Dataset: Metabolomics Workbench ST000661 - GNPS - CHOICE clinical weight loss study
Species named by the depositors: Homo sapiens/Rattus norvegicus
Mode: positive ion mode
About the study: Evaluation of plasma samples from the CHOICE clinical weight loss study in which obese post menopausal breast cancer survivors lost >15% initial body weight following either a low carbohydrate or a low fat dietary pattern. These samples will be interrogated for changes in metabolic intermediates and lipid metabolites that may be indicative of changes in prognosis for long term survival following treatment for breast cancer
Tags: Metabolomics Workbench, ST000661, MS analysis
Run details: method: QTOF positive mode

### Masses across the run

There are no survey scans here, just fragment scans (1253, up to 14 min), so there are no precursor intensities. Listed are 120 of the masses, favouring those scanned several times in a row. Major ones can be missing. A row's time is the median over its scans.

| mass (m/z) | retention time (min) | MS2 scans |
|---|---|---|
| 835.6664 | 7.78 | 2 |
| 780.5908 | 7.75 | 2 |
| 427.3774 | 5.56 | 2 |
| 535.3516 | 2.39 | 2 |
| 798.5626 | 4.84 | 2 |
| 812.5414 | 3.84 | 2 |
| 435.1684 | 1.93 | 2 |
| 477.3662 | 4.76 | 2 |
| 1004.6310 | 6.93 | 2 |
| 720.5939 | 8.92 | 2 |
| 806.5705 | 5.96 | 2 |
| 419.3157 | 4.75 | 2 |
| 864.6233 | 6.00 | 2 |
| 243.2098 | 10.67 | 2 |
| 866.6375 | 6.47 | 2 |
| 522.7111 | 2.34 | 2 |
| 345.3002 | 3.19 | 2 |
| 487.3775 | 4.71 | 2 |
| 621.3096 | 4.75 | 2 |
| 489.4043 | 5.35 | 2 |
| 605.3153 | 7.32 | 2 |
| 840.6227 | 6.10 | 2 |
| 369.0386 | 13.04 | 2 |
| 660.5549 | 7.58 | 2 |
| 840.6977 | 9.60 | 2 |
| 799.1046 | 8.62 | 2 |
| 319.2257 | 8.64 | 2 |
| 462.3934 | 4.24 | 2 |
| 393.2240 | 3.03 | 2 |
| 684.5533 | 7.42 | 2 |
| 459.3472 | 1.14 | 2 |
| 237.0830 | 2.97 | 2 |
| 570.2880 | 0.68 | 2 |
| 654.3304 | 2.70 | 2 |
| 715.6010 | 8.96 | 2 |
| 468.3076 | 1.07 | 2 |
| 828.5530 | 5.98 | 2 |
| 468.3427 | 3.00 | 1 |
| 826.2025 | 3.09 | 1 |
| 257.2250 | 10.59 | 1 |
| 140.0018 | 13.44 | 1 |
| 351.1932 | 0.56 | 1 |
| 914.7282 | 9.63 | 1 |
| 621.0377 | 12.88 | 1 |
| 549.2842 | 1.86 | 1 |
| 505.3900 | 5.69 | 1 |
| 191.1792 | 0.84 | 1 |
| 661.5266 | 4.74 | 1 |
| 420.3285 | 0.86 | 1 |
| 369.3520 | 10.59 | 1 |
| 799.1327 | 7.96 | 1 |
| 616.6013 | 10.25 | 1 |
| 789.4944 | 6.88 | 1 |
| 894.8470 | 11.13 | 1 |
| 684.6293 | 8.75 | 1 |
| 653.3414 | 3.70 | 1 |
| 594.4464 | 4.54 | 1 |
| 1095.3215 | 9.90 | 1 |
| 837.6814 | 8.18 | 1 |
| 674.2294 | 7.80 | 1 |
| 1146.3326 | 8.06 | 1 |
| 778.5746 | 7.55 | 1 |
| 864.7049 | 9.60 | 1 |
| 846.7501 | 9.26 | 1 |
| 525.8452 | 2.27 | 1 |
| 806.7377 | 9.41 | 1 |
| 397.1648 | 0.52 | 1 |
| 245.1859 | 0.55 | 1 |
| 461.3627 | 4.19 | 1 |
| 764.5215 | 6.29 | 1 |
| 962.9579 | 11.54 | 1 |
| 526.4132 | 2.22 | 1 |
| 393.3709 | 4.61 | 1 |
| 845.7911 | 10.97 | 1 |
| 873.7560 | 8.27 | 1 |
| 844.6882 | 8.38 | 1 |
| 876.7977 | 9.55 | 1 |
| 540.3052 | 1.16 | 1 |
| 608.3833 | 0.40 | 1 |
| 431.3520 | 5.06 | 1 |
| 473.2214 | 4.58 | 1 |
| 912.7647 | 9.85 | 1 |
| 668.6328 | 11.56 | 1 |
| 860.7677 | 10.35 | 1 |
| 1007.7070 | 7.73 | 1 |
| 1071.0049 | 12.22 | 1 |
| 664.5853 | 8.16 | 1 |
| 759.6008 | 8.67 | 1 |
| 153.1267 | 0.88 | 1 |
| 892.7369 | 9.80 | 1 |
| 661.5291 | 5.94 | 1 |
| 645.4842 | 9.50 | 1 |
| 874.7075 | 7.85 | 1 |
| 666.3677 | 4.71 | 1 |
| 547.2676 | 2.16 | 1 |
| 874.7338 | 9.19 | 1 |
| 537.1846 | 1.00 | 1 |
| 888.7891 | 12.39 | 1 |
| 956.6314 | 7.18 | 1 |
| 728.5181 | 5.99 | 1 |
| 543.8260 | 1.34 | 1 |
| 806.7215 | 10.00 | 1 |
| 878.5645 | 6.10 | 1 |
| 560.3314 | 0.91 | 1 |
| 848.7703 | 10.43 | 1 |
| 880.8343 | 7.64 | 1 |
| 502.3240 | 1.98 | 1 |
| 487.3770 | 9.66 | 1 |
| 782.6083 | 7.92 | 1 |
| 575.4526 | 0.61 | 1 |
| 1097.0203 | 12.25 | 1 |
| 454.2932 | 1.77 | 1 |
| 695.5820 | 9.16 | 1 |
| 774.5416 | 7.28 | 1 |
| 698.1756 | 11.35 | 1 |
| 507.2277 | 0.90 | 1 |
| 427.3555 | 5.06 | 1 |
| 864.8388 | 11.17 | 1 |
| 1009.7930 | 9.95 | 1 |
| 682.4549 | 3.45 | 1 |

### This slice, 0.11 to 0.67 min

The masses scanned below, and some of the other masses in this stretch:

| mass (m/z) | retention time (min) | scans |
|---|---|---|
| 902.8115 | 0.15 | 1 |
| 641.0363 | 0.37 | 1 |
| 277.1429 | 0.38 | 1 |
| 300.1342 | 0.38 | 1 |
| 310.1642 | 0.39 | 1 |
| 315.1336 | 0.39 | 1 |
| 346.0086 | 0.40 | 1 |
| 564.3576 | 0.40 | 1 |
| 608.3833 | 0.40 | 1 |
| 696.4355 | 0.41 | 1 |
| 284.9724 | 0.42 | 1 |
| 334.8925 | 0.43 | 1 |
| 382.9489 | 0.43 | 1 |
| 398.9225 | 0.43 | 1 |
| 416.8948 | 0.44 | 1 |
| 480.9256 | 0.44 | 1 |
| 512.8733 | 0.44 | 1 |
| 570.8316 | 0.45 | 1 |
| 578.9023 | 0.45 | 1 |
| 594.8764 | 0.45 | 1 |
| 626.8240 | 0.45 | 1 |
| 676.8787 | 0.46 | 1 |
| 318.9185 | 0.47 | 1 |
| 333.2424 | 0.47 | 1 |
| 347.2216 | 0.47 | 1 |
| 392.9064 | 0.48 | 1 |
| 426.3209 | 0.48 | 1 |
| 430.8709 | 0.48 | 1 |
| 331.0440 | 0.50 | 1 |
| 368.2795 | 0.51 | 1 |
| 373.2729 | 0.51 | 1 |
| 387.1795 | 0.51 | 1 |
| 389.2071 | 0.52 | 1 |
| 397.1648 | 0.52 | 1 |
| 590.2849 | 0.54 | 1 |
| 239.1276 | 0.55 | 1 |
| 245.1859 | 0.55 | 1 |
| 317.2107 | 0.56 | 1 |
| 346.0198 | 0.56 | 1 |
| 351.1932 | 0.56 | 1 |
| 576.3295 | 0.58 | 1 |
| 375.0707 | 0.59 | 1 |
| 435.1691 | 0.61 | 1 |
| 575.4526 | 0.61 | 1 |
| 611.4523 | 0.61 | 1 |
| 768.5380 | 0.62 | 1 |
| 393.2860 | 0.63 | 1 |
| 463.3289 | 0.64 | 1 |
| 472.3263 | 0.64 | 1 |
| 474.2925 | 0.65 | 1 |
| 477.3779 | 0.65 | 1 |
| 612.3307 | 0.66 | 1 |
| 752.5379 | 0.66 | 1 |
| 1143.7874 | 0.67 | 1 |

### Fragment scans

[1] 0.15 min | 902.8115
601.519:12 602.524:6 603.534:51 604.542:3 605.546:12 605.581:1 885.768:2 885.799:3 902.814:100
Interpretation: [M+NH4]+ of TG 54:3, C57H104O6 (rule-based lipid annotation).

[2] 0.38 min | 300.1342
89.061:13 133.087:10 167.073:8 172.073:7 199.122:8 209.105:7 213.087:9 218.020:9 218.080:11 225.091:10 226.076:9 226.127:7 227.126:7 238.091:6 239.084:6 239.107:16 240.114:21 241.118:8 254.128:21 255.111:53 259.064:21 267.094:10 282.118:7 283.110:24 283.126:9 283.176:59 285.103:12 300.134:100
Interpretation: Ion formula probably C16H18N3O3+.

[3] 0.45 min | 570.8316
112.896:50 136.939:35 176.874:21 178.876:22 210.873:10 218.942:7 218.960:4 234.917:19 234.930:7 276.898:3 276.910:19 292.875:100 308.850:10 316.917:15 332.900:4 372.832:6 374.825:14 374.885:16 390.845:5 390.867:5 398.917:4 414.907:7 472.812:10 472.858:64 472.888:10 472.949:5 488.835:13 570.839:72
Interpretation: Likely inorganic or metal-containing ion.

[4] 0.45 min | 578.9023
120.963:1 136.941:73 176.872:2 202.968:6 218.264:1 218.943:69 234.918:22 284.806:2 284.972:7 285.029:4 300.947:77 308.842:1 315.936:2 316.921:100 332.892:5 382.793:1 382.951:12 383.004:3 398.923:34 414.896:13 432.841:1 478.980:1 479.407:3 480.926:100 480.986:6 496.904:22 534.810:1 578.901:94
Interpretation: Likely inorganic or metal-containing ion.

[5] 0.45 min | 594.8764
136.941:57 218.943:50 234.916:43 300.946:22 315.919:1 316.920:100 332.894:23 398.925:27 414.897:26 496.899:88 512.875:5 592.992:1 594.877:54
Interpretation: Likely inorganic or metal-containing ion.

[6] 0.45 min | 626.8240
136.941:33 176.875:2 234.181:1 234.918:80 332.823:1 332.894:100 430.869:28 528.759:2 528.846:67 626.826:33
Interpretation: Likely inorganic or metal-containing ion.

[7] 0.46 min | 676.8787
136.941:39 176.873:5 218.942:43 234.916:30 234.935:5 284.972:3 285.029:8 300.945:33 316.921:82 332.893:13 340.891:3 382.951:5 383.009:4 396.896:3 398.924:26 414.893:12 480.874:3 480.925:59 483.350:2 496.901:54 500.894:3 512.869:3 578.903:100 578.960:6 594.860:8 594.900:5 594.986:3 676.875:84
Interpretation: Likely inorganic or metal-containing ion.

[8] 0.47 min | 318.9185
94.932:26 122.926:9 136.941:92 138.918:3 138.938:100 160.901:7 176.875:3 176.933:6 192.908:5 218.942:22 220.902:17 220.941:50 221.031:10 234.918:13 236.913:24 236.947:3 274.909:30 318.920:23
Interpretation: Likely inorganic or metal-containing ion.

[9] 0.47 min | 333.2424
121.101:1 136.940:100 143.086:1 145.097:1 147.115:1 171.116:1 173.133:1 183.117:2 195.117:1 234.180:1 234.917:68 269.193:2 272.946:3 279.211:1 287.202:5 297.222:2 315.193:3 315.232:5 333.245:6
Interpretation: Ion formula probably C21H33O3+. Much of the strong signal is not assigned to this ion.

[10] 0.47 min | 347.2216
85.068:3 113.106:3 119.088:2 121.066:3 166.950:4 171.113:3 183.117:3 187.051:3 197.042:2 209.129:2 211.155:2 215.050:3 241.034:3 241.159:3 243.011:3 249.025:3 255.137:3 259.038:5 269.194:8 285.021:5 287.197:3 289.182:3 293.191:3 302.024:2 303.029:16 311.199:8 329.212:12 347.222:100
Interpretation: Composition C21H31O4+; not identified further.

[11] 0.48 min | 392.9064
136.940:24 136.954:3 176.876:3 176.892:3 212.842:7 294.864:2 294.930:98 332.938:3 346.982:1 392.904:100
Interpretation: Likely inorganic or metal-containing ion. This scan alone may not settle the call.

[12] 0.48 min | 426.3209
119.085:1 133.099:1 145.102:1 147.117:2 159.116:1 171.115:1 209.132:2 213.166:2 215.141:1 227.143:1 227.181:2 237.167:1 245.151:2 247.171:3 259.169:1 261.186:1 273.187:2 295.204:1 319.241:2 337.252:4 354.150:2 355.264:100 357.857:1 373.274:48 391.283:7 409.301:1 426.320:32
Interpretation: Level 2: cholic acid | C24H40O5 | [M+NH4]+ | CC(CCC(=O)O)C1CCC2C3C(O)CC4CC(O)CCC4(C)C3CC(O)C12C. (Steroids and steroid derivatives)

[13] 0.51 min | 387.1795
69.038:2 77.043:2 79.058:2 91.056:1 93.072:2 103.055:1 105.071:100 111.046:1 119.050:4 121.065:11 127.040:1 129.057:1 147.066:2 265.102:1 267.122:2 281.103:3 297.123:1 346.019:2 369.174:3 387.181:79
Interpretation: Composition C22H27O6+; not identified further. This scan alone may not settle the call.

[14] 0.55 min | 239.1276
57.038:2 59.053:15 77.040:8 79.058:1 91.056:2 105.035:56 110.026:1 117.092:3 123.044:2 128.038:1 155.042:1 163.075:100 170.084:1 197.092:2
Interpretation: Ion C13H19O4+, likely [M+H]+ of C13H18O4; structure open. Likely class: Benzene and substituted derivatives.
Ranked candidates for C13H18O4 [M+H]+: 1-(2-hydroxypropoxy)propan-2-yl benzoate, CC(O)COCC(C)OC(=O)c1ccccc1 0.18; 1-(1-hydroxypropan-2-yloxy)propan-2-yl benzoate, CC(CO)OCC(C)OC(=O)c1ccccc1 0.05; 2-(2-hydroxypropoxy)propyl benzoate, CC(O)COC(C)COC(=O)c1ccccc1 0.03; 3-(3-hydroxypropoxy)propyl benzoate, O=C(OCCCOCCCO)c1ccccc1 0.03; not listed 0.71

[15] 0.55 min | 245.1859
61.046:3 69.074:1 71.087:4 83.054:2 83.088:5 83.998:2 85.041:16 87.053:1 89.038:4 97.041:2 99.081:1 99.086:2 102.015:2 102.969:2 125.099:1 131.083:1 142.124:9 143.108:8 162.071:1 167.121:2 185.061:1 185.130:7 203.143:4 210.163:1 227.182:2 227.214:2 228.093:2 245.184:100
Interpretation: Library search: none. No formula scored well. By mass alone: 99.081 C6H11O+, 71.087 C5H11+.

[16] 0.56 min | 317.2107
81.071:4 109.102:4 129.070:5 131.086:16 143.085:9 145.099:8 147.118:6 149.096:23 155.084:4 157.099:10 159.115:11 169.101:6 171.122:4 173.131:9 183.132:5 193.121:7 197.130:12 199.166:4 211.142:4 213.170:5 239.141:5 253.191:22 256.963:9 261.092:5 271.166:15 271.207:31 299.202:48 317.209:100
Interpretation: Composition C20H29O3+; not identified further.

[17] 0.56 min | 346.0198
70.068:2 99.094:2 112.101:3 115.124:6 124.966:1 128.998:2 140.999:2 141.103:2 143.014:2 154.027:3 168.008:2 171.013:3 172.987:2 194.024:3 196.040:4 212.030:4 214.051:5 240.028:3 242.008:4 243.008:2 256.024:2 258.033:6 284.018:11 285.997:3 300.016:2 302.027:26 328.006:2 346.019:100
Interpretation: Likely metal adduct ion.

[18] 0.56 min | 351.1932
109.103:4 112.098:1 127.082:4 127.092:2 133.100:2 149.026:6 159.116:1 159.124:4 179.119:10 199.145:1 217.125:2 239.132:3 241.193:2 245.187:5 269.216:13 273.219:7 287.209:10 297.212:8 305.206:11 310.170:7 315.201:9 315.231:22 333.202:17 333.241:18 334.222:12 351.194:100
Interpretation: Ion formula probably C18H32KO4+. This ion alone may not settle the call.

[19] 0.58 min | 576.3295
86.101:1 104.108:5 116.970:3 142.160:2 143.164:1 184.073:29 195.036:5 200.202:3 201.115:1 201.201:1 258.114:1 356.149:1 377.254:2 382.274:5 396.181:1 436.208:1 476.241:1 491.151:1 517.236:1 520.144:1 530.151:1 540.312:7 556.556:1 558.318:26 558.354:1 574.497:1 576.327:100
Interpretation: Ion C28H51NO9P+, likely [M+H]+ of C28H50NO9P; structure open. Likely class: Glycerophospholipids.

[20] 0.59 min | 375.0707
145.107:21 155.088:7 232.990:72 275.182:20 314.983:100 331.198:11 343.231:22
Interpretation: Likely inorganic or metal-containing ion. This scan alone may not settle the call.

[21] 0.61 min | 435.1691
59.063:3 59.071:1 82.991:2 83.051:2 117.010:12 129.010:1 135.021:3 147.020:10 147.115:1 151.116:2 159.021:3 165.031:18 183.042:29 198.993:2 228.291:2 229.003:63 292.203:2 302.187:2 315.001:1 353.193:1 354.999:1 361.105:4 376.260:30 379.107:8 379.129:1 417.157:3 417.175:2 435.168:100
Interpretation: Ion C19H33O7P2+, likely [M+H]+ of C19H32O7P2; structure open. Likely class: Benzene and substituted derivatives. This scan alone may not settle the call.
Ranked candidates for C19H32O7P2 [M+H]+: CC(C)(C)c1ccc(OP2OCC(CO)(COP(O)O)CO2)c(C(C)(C)C)c1 (in silico) 0.16; not listed 0.84

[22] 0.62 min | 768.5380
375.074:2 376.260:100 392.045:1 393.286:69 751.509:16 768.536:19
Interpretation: [2M+NH4]+ of C21H33N3O3; best candidate, uncertain: CC(C)(C)C(=O)Nc1cc(NC(=O)C(C)(C)C)cc(NC(=O)C(C)(C)C)c1. This ion alone may not settle the call.

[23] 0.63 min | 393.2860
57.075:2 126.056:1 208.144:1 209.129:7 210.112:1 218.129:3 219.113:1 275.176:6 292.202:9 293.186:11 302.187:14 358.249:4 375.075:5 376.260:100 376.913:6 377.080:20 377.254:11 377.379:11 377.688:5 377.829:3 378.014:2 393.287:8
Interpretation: Comes out with scan 22, and the two masses fit one molecule, C21H33N3O3, as [2M+NH4]+ there and [M+NH4]+ here. [M+NH4]+ of C21H33N3O3; best candidate, uncertain: CC(C)(C)C(=O)Nc1cc(NC(=O)C(C)(C)C)cc(NC(=O)C(C)(C)C)c1. Likely class: Benzene and substituted derivatives.
Ranked candidates for C21H33N3O3 [M+NH4]+: CC(C)(C)C(=O)Nc1cc(NC(=O)C(C)(C)C)cc(NC(=O)C(C)(C)C)c1 0.62; N-[3,5-bis(2-methylbutanoylamino)phenyl]-2-methylbutanamide, CCC(C)C(=O)Nc1cc(NC(=O)C(C)CC)cc(NC(=O)C(C)CC)c1 0.05; not listed 0.33

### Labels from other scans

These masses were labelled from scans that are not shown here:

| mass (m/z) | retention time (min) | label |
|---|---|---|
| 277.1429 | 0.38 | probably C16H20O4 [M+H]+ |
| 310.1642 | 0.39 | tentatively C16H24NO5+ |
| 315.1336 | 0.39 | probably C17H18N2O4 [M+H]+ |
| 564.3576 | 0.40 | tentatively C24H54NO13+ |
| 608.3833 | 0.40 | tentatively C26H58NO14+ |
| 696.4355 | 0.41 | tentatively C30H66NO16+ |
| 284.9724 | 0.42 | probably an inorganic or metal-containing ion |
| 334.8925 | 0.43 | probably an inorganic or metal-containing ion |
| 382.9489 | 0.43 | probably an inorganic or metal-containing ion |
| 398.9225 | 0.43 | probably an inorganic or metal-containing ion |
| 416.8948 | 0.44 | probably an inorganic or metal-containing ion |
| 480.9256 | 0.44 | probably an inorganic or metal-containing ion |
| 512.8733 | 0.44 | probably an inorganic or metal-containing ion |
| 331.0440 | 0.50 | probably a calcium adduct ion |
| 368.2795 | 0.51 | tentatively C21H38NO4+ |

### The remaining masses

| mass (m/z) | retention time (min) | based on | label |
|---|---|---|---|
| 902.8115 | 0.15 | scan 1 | TG 54:3, C57H104O6 [M+NH4]+ |
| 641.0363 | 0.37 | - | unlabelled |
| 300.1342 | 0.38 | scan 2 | tentatively C16H18N3O3+ |
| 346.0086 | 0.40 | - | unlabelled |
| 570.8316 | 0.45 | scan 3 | probably an inorganic or metal-containing ion |
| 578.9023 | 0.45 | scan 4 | probably an inorganic or metal-containing ion |
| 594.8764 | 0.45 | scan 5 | probably an inorganic or metal-containing ion |
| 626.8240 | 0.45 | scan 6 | probably an inorganic or metal-containing ion |
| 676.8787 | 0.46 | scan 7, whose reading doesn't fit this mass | unlabelled |
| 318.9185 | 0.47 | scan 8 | probably an inorganic or metal-containing ion |
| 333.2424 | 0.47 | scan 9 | tentatively C21H33O3+ (the spectrum may be mixed) |
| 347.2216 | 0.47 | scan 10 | probably C21H31O4+ |
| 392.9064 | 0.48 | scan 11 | probably an inorganic or metal-containing ion |
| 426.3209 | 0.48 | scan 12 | putatively cholic acid, C24H40O5 [M+NH4]+ |
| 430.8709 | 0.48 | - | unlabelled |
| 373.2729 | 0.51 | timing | probably [M+H-2H2O]+ of the molecule that gives 426.3209 (putatively cholic acid) |
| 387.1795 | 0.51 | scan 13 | probably C22H27O6+ |
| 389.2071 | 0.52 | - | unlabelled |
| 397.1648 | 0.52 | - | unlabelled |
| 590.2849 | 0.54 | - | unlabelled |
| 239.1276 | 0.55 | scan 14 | probably C13H18O4 [M+H]+ |
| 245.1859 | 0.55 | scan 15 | unlabelled |
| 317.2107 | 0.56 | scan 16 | C20H29O3+ |
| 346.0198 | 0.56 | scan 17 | probably a metal adduct ion |
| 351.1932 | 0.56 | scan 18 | tentatively C18H32KO4+ |
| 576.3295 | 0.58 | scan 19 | probably C28H50NO9P [M+H]+ |
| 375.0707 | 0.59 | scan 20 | probably an inorganic or metal-containing ion |
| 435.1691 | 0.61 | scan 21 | probably C19H32O7P2 [M+H]+ |
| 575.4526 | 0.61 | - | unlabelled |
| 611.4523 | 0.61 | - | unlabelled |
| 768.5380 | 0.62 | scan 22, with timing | probably [2M+NH4]+ of the molecule that gives 393.2860 (C21H33N3O3), usually a lab contaminant |
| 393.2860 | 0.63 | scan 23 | tentatively CC(C)(C)C(=O)Nc1cc(NC(=O)C(C)(C)C)cc(NC(=O)C(C)(C)C)c1, C21H33N3O3 [M+NH4]+, usually a lab contaminant |
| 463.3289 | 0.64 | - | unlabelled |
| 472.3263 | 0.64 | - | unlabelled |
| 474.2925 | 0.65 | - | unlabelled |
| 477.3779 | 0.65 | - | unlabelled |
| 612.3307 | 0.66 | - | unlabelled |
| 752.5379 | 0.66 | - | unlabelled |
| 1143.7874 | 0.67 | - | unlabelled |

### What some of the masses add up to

- At 0.48 min, 2 masses probably come from one molecule, putatively cholic acid (C24H40O5): 426.3209 [M+NH4]+ and 373.2729 [M+H-2H2O]+.
- At 0.63 min, 2 masses probably come from one molecule, tentatively CC(C)(C)C(=O)Nc1cc(NC(=O)C(C)(C)C)cc(NC(=O)C(C)(C)C)c1 (C21H33N3O3), usually a lab contaminant: 393.2860 [M+NH4]+ and 768.5380 [2M+NH4]+.